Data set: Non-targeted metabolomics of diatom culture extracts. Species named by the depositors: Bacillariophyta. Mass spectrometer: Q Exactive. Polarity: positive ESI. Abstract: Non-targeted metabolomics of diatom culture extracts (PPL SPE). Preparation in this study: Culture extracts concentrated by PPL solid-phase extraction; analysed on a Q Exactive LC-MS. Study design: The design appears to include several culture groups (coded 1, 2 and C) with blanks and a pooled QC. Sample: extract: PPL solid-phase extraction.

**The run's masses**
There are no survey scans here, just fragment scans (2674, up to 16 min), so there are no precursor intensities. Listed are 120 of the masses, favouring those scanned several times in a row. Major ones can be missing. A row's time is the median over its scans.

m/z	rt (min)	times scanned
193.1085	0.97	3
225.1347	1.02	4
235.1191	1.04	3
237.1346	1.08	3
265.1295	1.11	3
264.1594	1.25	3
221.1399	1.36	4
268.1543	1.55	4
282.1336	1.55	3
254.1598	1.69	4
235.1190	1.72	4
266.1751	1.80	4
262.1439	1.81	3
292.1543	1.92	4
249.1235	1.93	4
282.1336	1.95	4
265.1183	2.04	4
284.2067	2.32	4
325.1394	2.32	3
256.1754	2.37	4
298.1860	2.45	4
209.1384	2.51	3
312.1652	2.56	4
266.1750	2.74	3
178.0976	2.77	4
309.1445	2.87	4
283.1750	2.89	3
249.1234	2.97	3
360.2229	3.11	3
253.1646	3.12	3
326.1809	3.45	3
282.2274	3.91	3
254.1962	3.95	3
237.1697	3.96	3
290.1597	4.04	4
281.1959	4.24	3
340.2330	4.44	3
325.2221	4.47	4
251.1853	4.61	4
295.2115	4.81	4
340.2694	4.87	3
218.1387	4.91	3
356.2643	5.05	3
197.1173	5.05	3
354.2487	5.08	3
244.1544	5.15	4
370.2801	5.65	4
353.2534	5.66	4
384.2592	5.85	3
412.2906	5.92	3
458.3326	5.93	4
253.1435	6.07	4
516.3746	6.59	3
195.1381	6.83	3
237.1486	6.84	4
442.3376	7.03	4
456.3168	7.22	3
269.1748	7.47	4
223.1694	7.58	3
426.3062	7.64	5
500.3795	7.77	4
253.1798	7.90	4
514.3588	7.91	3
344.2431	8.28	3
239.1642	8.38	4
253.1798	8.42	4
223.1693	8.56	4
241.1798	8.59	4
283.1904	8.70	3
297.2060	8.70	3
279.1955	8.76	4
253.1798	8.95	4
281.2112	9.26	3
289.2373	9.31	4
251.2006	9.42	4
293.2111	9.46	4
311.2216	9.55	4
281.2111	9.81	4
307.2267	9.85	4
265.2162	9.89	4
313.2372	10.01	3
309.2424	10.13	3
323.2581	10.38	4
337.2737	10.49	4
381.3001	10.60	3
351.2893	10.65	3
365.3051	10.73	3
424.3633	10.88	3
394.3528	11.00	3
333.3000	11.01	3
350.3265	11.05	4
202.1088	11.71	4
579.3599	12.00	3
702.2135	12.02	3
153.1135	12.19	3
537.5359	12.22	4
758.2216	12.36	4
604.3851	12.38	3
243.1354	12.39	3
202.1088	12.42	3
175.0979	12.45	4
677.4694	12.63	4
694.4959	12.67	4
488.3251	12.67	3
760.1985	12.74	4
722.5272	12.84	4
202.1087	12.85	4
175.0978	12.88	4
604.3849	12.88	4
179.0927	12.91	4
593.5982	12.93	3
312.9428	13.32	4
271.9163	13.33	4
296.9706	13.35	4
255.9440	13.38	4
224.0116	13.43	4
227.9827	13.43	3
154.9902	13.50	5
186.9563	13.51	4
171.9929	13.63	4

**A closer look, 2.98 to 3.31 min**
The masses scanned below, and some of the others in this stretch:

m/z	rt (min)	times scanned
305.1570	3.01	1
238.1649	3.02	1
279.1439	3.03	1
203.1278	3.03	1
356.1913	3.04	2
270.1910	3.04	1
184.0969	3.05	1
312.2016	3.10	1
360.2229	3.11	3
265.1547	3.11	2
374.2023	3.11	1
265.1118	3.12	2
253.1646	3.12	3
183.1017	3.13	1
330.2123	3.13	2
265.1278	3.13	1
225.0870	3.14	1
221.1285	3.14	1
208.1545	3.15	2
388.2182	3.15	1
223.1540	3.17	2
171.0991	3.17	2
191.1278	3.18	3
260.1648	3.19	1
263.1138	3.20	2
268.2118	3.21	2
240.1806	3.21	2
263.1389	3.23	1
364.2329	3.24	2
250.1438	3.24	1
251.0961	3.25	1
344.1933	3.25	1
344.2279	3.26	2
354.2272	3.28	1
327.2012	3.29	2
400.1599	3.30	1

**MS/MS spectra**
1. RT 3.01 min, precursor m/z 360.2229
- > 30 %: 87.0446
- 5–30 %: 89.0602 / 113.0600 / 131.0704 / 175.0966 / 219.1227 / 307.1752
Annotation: Ion formula C14H34NO9+; adduct and structure open. This ion alone may not settle the call. Confidence 0.95.
Fragment ions:
- 87.0446 = C4H7O2+
- 89.0602 = C4H9O2+
- 113.0600 = C6H9O2+
- 131.0704 = C6H11O3+
- 175.0966 = C8H15O4+
- 307.1752 = C14H27O7+ (2 H2O + NH3 lost)

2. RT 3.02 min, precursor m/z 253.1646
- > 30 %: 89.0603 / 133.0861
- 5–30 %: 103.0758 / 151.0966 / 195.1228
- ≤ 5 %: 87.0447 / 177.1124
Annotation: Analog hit: Tetraethyleneglycol monobutyl ether | CCCCOCCOCCOCCOCCO | [M+H]+ | delta +1.9793 | +O -CH2. Formula C11H24O6, [M+H]+. Treat the relationship as a lead only.
Fragment ions:
- 87.0447 = C4H7O2+
- 89.0603 = C4H9O2+
- 103.0758 = C5H11O2+
- 133.0861 = C6H13O3+
- 151.0966 = C6H15O4+
- 177.1124 = C8H17O4+ (C3H8O2 lost)
- 195.1228 = C8H19O5+ (C3H6O lost)

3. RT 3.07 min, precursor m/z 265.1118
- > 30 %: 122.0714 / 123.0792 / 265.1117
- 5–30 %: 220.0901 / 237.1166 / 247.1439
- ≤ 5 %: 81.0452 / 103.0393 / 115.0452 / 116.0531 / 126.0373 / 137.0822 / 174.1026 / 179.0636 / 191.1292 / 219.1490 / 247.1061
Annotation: Ion formula C12H17N4OS+; adduct and structure open. Confidence 0.93.
Fragment ions:
- 81.0452 = C4H5N2+
- 116.0531 = C5H10NS+
- 122.0714 = C6H8N3+
- 126.0373 = C6H8NS+
- 137.0822 = C6H9N4+
- 174.1026 = C10H12N3+ (C2H5NOS lost)
- 179.0636 = C9H11N2S+ (C3H6N2O lost)
- 191.1292 = C10H15N4+ (C2H2OS lost)
- 220.0901 = C11H14N3S+ (CH3NO lost)
- 237.1166 = C11H17N4S+ (CO lost)
- 265.1117 = C12H17N4OS+ (precursor)

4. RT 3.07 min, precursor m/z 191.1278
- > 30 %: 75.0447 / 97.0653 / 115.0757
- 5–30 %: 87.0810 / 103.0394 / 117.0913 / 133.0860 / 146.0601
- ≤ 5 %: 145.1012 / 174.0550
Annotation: Ion formula C9H19O4+; adduct and structure open. Confidence 1.00.
Fragment ions:
- 75.0447 = C3H7O2+
- 87.0810 = C5H11O+
- 97.0653 = C6H9O+
- 103.0394 = C4H7O3+ (C5H12O lost)
- 115.0757 = C6H11O2+ (C3H8O2 lost)
- 117.0913 = C6H13O2+ (C3H6O2 lost)
- 133.0860 = C6H13O3+ (C3H6O lost)

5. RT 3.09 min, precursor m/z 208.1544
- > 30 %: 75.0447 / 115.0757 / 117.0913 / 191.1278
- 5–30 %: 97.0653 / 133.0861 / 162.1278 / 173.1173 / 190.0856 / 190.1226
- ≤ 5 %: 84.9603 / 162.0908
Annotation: C9H22NO4+; most likely C9H18O4 as [M+NH4]+. No structure assigned. Confidence 0.96.
Fragment ions:
- 75.0447 = C3H7O2+
- 97.0653 = C6H9O+
- 115.0757 = C6H11O2+
- 117.0913 = C6H13O2+ (C3H9NO2 lost)
- 133.0861 = C6H13O3+ (C3H9NO lost)
- 173.1173 = C9H17O3+ (H2O + NH3 lost)
- 191.1278 = C9H19O4+ (NH3 lost)

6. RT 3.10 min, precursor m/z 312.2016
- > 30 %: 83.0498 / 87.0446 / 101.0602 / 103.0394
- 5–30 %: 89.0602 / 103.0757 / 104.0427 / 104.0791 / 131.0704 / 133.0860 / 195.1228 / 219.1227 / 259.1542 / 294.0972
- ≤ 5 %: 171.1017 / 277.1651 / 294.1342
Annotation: C13H30NO7+; most likely C13H26O7 as [M+NH4]+. No structure assigned. Confidence 0.95.
Fragment ions:
- 83.0498 = C5H7O+
- 87.0446 = C4H7O2+
- 89.0602 = C4H9O2+
- 101.0602 = C5H9O2+
- 103.0394 = C4H7O3+
- 103.0757 = C5H11O2+
- 131.0704 = C6H11O3+
- 133.0860 = C6H13O3+
- 171.1017 = C9H15O3+
- 195.1228 = C8H19O5+
- 219.1227 = C10H19O5+
- 259.1542 = C13H23O5+ (2 H2O + NH3 lost)
- 277.1651 = C13H25O6+ (H2O + NH3 lost)
Candidates for C13H26O7 [M+NH4]+, with the chance of each:
- CC(=O)COCCOCCOCCOCCOCCO: 0.23
- something else: 0.77

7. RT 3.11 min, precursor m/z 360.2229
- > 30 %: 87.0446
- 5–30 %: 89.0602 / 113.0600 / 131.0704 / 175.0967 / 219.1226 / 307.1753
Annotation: Best ion formula, uncertain: C14H34NO9+. This ion alone may not settle the call. Confidence 0.83.
Fragment ions:
- 87.0446 = C4H7O2+
- 89.0602 = C4H9O2+
- 113.0600 = C6H9O2+
- 131.0704 = C6H11O3+
- 175.0967 = C8H15O4+
- 307.1753 = C14H27O7+ (2 H2O + NH3 lost)

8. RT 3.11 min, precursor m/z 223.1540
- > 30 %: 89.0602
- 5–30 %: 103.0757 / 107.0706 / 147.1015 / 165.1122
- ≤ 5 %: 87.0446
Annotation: Ion formula C10H23O5+; adduct and structure open. Confidence 1.00. Likely class: Organooxygen compounds.
Fragment ions:
- 87.0446 = C4H7O2+
- 89.0602 = C4H9O2+
- 103.0757 = C5H11O2+
- 107.0706 = C4H11O3+
- 147.1015 = C7H15O3+ (C3H8O2 lost)
- 165.1122 = C7H17O4+ (C3H6O lost)

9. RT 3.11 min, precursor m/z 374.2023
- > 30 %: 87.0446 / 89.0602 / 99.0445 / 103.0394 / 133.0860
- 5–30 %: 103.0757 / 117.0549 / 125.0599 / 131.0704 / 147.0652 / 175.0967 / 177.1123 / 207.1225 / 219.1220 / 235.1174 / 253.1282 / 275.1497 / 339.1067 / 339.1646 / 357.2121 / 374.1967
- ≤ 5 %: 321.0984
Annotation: Best ion formula, uncertain: C14H32NO10+. Confidence 0.61.
Fragment ions:
- 87.0446 = C4H7O2+
- 89.0602 = C4H9O2+
- 99.0445 = C5H7O2+
- 103.0394 = C4H7O3+
- 103.0757 = C5H11O2+
- 117.0549 = C5H9O3+
- 125.0599 = C7H9O2+
- 131.0704 = C6H11O3+
- 133.0860 = C6H13O3+
- 147.0652 = C6H11O4+
- 175.0967 = C8H15O4+
- 177.1123 = C8H17O4+
- 207.1225 = C9H19O5+
- 253.1282 = C10H21O7+
- 275.1497 = C13H23O6+

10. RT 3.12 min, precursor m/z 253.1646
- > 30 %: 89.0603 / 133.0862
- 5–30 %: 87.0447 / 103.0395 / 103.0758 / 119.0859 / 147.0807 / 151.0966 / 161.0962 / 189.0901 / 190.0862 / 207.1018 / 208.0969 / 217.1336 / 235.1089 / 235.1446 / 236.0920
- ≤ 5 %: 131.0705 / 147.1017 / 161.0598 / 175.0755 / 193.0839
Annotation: C11H25O6+; most likely C11H24O6 as [M+H]+. No structure assigned. Confidence 0.95. Likely class: Organooxygen compounds.
Fragment ions:
- 87.0447 = C4H7O2+
- 89.0603 = C4H9O2+
- 103.0395 = C4H7O3+
- 103.0758 = C5H11O2+
- 119.0859 = C9H11+
- 131.0705 = C6H11O3+
- 133.0862 = C6H13O3+
- 147.1017 = C7H15O3+
- 151.0966 = C6H15O4+

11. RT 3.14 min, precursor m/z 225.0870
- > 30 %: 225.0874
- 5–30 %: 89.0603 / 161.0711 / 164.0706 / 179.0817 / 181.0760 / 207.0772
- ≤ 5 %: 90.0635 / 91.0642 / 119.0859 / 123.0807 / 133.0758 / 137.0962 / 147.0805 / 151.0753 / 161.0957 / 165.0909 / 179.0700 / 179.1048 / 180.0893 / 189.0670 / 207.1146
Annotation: C10H13N2O4+; most likely C10H12N2O4 as [M+H]+. No structure assigned. Confidence 0.92.
Fragment ions:
- 89.0603 = C4H9O2+
- 119.0859 = C9H11+
- 133.0758 = C8H9N2+ (C2H4O4 lost)
- 137.0962 = C9H13O+ (CN2O3 lost)
- 151.0753 = C9H11O2+ (CH2N2O2 lost)
- 161.0711 = C9H9N2O+ (CH2O2 + H2O lost)
- 164.0706 = C9H10NO2+ (CH3NO2 lost)
- 179.0817 = C9H11N2O2+ (CH2O2 lost)
- 180.0893 = C9H12N2O2+•
- 189.0670 = C10H9N2O2+ (2 H2O lost)
- 207.0772 = C10H11N2O3+ (H2O lost)
- 225.0874 = C10H13N2O4+ (precursor)

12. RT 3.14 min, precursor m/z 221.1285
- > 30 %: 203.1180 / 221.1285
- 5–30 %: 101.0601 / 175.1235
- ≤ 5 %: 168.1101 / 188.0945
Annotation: C12H17N2O2+; most likely C12H16N2O2 as [M+H]+. No structure assigned. Confidence 0.79.
Fragment ions:
- 101.0601 = C5H9O2+
- 175.1235 = C11H15N2+ (CH2O2 lost)
- 203.1180 = C12H15N2O+ (H2O lost)
- 221.1285 = C12H17N2O2+ (precursor)

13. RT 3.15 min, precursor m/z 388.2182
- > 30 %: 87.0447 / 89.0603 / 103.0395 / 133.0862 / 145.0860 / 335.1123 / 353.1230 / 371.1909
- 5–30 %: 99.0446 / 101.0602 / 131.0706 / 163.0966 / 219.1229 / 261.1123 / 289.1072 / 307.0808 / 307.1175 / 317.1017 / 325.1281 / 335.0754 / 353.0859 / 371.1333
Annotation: Fragments with one fitting formula: 145.0860 C7H13O3+, 133.0862 C6H13O3+, 131.0706 C6H11O3+, 103.0395 C4H7O3+, 101.0602 C5H9O2+, 99.0446 C5H7O2+, 89.0603 C4H9O2+, 87.0447 C4H7O2+. Possible markers: 133.0862 (polyethylene glycol unit), 89.0603 (polyethylene glycol unit). Ranked ion formulas (unconfirmed): C15H34NO10+, score 0.42.

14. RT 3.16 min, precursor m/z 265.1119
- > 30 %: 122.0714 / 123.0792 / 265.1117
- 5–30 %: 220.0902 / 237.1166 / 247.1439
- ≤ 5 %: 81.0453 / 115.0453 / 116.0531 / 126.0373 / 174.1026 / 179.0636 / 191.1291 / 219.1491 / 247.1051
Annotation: Ion formula C12H17N4OS+; adduct and structure open. Confidence 0.93.
Fragment ions:
- 81.0453 = C4H5N2+
- 116.0531 = C5H10NS+
- 122.0714 = C6H8N3+
- 126.0373 = C6H8NS+
- 174.1026 = C10H12N3+ (C2H5NOS lost)
- 179.0636 = C9H11N2S+ (C3H6N2O lost)
- 191.1291 = C10H15N4+ (C2H2OS lost)
- 220.0902 = C11H14N3S+ (CH3NO lost)
- 237.1166 = C11H17N4S+ (CO lost)
- 265.1117 = C12H17N4OS+ (precursor)

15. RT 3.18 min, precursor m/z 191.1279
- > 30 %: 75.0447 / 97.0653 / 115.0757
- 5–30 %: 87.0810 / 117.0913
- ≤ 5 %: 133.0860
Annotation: Elutes with scan 5, and together they fit one molecule, C9H18O4, as [M+NH4]+ there and [M+H]+ here. The ion is then C9H19O4+.
Fragment ions:
- 75.0447 = C3H7O2+
- 87.0810 = C5H11O+
- 97.0653 = C6H9O+
- 115.0757 = C6H11O2+ (C3H8O2 lost)
- 117.0913 = C6H13O2+ (C3H6O2 lost)
- 133.0860 = C6H13O3+ (C3H6O lost)

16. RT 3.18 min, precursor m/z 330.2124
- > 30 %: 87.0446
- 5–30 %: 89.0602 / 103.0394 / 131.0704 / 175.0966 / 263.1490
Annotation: Ion formula C13H32NO8+; adduct and structure open. This ion alone may not settle the call. Confidence 0.92.
Fragment ions:
- 87.0446 = C4H7O2+
- 89.0602 = C4H9O2+
- 103.0394 = C4H7O3+
- 131.0704 = C6H11O3+
- 175.0966 = C8H15O4+
- 263.1490 = C12H23O6+

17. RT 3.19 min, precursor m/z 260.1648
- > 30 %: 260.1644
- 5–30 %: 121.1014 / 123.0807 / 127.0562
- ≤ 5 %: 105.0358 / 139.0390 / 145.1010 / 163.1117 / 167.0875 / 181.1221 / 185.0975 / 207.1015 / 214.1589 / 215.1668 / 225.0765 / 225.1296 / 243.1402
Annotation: Mass differences fit NH3 to 243.1402.

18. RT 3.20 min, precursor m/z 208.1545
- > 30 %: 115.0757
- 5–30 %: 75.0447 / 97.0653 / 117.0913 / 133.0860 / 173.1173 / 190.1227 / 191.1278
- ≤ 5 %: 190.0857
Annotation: C9H22NO4+; most likely C9H18O4 as [M+NH4]+. No structure assigned. Confidence 0.98.
Fragment ions:
- 75.0447 = C3H7O2+
- 97.0653 = C6H9O+
- 115.0757 = C6H11O2+
- 117.0913 = C6H13O2+ (C3H9NO2 lost)
- 133.0860 = C6H13O3+ (C3H9NO lost)
- 173.1173 = C9H17O3+ (H2O + NH3 lost)
- 191.1278 = C9H19O4+ (NH3 lost)

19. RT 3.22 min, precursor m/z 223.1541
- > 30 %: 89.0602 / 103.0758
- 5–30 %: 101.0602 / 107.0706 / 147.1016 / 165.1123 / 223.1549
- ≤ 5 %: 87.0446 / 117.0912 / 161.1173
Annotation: Ion formula C10H23O5+; adduct and structure open. Confidence 1.00. Likely class: Organooxygen compounds.
Fragment ions:
- 87.0446 = C4H7O2+
- 89.0602 = C4H9O2+
- 101.0602 = C5H9O2+
- 103.0758 = C5H11O2+
- 107.0706 = C4H11O3+
- 117.0912 = C6H13O2+
- 147.1016 = C7H15O3+ (C3H8O2 lost)
- 161.1173 = C8H17O3+ (C2H6O2 lost)
- 165.1123 = C7H17O4+ (C3H6O lost)
- 223.1549 = C10H23O5+ (precursor)

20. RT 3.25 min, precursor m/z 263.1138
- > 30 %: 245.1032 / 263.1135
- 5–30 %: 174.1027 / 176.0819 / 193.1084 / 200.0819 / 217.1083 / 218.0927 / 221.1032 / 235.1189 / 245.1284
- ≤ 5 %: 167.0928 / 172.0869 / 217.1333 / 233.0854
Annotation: C12H15N4O3+; most likely C12H14N4O3 as [M+H]+. No structure assigned. Confidence 0.79.
Fragment ions:
- 167.0928 = C7H11N4O+ (C5H4O2 lost)
- 172.0869 = C10H10N3+ (C2H5NO3 lost)
- 174.1027 = C10H12N3+ (C2H3NO3 lost)
- 176.0819 = C9H10N3O+ (C3H5NO2 lost)
- 193.1084 = C9H13N4O+ (C3H2O2 lost)
- 200.0819 = C11H10N3O+ (CH5NO2 lost)
- 217.1083 = C11H13N4O+ (CH2O2 lost)
- 218.0927 = C11H12N3O2+ (CH3NO lost)
- 221.1032 = C10H13N4O2+ (C2H2O lost)
- 235.1189 = C11H15N4O2+ (CO lost)
- 245.1032 = C12H13N4O2+ (H2O lost)
- 263.1135 = C12H15N4O3+ (precursor)

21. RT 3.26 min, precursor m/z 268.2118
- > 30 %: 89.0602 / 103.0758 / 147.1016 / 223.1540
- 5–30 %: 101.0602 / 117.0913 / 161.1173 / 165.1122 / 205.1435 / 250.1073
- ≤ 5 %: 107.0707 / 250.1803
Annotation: C12H30NO5+; most likely C12H26O5 as [M+NH4]+. No structure assigned. Confidence 0.88.
Fragment ions:
- 89.0602 = C4H9O2+
- 101.0602 = C5H9O2+
- 103.0758 = C5H11O2+
- 107.0707 = C4H11O3+
- 117.0913 = C6H13O2+
- 147.1016 = C7H15O3+
- 165.1122 = C7H17O4+
- 205.1435 = C10H21O4+
- 223.1540 = C10H23O5+ (C2H7N lost)

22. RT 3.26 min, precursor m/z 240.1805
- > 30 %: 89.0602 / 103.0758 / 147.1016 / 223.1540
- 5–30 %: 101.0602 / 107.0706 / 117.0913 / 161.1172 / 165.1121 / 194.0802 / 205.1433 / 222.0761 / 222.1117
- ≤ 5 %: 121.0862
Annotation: Tetraglyme, COCCOCCOCCOCCOC or a close isomer (C10H22O5, [M+NH4]+). Confidence 0.92. Likely class: Organooxygen compounds.
Fragment ions:
- 89.0602 = C4H9O2+
- 101.0602 = C5H9O2+
- 103.0758 = C5H11O2+
- 107.0706 = C4H11O3+
- 117.0913 = C6H13O2+
- 147.1016 = C7H15O3+
- 161.1172 = C8H17O3+
- 165.1121 = C7H17O4+ (C3H9NO lost)
- 205.1433 = C10H21O4+ (H2O + NH3 lost)
- 223.1540 = C10H23O5+ (NH3 lost)
Candidates for C10H22O5 [M+NH4]+, with the chance of each:
- Tetraglyme, COCCOCCOCCOCCOC: 0.45
- something else: 0.55

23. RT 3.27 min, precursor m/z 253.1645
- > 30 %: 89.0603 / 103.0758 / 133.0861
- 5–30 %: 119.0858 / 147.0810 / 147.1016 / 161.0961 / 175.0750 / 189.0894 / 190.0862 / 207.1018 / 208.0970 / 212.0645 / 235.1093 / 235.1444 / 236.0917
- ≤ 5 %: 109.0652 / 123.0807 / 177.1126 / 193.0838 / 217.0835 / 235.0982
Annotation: [M+H]+ of C11H24O6; a weak lead is 2,5,8,11,14-Pentaoxahexadecan-16-ol, COCCOCCOCCOCCOCCO or something close to it. Confidence 0.55. Likely class: Organooxygen compounds.
Fragment ions:
- 89.0603 = C4H9O2+
- 103.0758 = C5H11O2+
- 109.0652 = C7H9O+
- 119.0858 = C9H11+
- 133.0861 = C6H13O3+
- 147.1016 = C7H15O3+
- 177.1126 = C8H17O4+ (C3H8O2 lost)
Candidates for C11H24O6 [M+H]+, with the chance of each:
- 2,5,8,11,14-Pentaoxahexadecan-16-ol, COCCOCCOCCOCCOCCO: 0.21
- something else: 0.79

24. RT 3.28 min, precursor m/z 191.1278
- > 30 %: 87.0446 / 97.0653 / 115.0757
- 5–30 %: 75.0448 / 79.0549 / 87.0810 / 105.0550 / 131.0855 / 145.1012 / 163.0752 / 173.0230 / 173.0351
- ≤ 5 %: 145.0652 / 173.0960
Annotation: Elutes with scan 5, and together they fit one molecule, C9H18O4, as [M+NH4]+ there and [M+H]+ here. The ion is then C9H19O4+.
Fragment ions:
- 75.0448 = C3H7O2+
- 79.0549 = C6H7+
- 87.0446 = C4H7O2+
- 87.0810 = C5H11O+
- 97.0653 = C6H9O+
- 105.0550 = C4H9O3+ (C5H10O lost)
- 115.0757 = C6H11O2+ (C3H8O2 lost)

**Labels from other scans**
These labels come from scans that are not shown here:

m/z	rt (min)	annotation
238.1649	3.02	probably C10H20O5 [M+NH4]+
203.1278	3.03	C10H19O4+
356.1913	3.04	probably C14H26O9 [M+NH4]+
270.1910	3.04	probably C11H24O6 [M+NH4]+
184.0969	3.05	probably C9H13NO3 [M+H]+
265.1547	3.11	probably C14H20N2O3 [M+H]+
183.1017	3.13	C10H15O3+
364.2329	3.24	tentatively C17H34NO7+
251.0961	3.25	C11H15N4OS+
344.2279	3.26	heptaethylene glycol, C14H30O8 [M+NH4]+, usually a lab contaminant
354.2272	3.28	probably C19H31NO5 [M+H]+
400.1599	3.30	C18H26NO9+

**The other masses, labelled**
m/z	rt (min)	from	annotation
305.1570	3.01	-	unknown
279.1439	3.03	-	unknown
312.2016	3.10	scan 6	probably C13H26O7 [M+NH4]+
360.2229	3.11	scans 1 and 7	probably C14H34NO9+
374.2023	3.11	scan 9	tentatively C14H32NO10+
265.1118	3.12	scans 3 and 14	C12H17N4OS+
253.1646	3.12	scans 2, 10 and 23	tentatively 2,5,8,11,14-Pentaoxahexadecan-16-ol or an isomer, C11H24O6 [M+H]+, usually a lab contaminant
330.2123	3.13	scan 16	probably C13H32NO8+
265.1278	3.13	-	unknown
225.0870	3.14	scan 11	probably C10H12N2O4 [M+H]+
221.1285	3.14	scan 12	probably C12H16N2O2 [M+H]+
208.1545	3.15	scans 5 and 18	probably C9H18O4 [M+NH4]+
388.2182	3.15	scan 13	unknown
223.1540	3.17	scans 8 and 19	C10H23O5+
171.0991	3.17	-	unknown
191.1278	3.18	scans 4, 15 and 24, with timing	probably [M+H]+ of the molecule that gives 208.1545 (C9H18O4)
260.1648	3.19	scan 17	unknown
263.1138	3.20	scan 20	probably C12H14N4O3 [M+H]+
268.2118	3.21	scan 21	probably C12H26O5 [M+NH4]+
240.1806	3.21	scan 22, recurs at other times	Tetraglyme or an isomer, C10H22O5 [M+NH4]+, usually a lab contaminant (perhaps background, or a peak's tail)
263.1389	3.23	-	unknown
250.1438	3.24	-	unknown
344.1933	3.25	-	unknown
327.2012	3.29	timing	probably [M+H]+ of the molecule that gives 344.2279 (heptaethylene glycol), usually a lab contaminant

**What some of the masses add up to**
- At 3.15 min, 2 masses probably come from one molecule, C9H18O4: 208.1545 [M+NH4]+ and 191.1278 [M+H]+.
- At 3.26 min, 2 masses probably come from one molecule, heptaethylene glycol (C14H30O8), usually a lab contaminant: 344.2279 [M+NH4]+ and 327.2012 [M+H]+.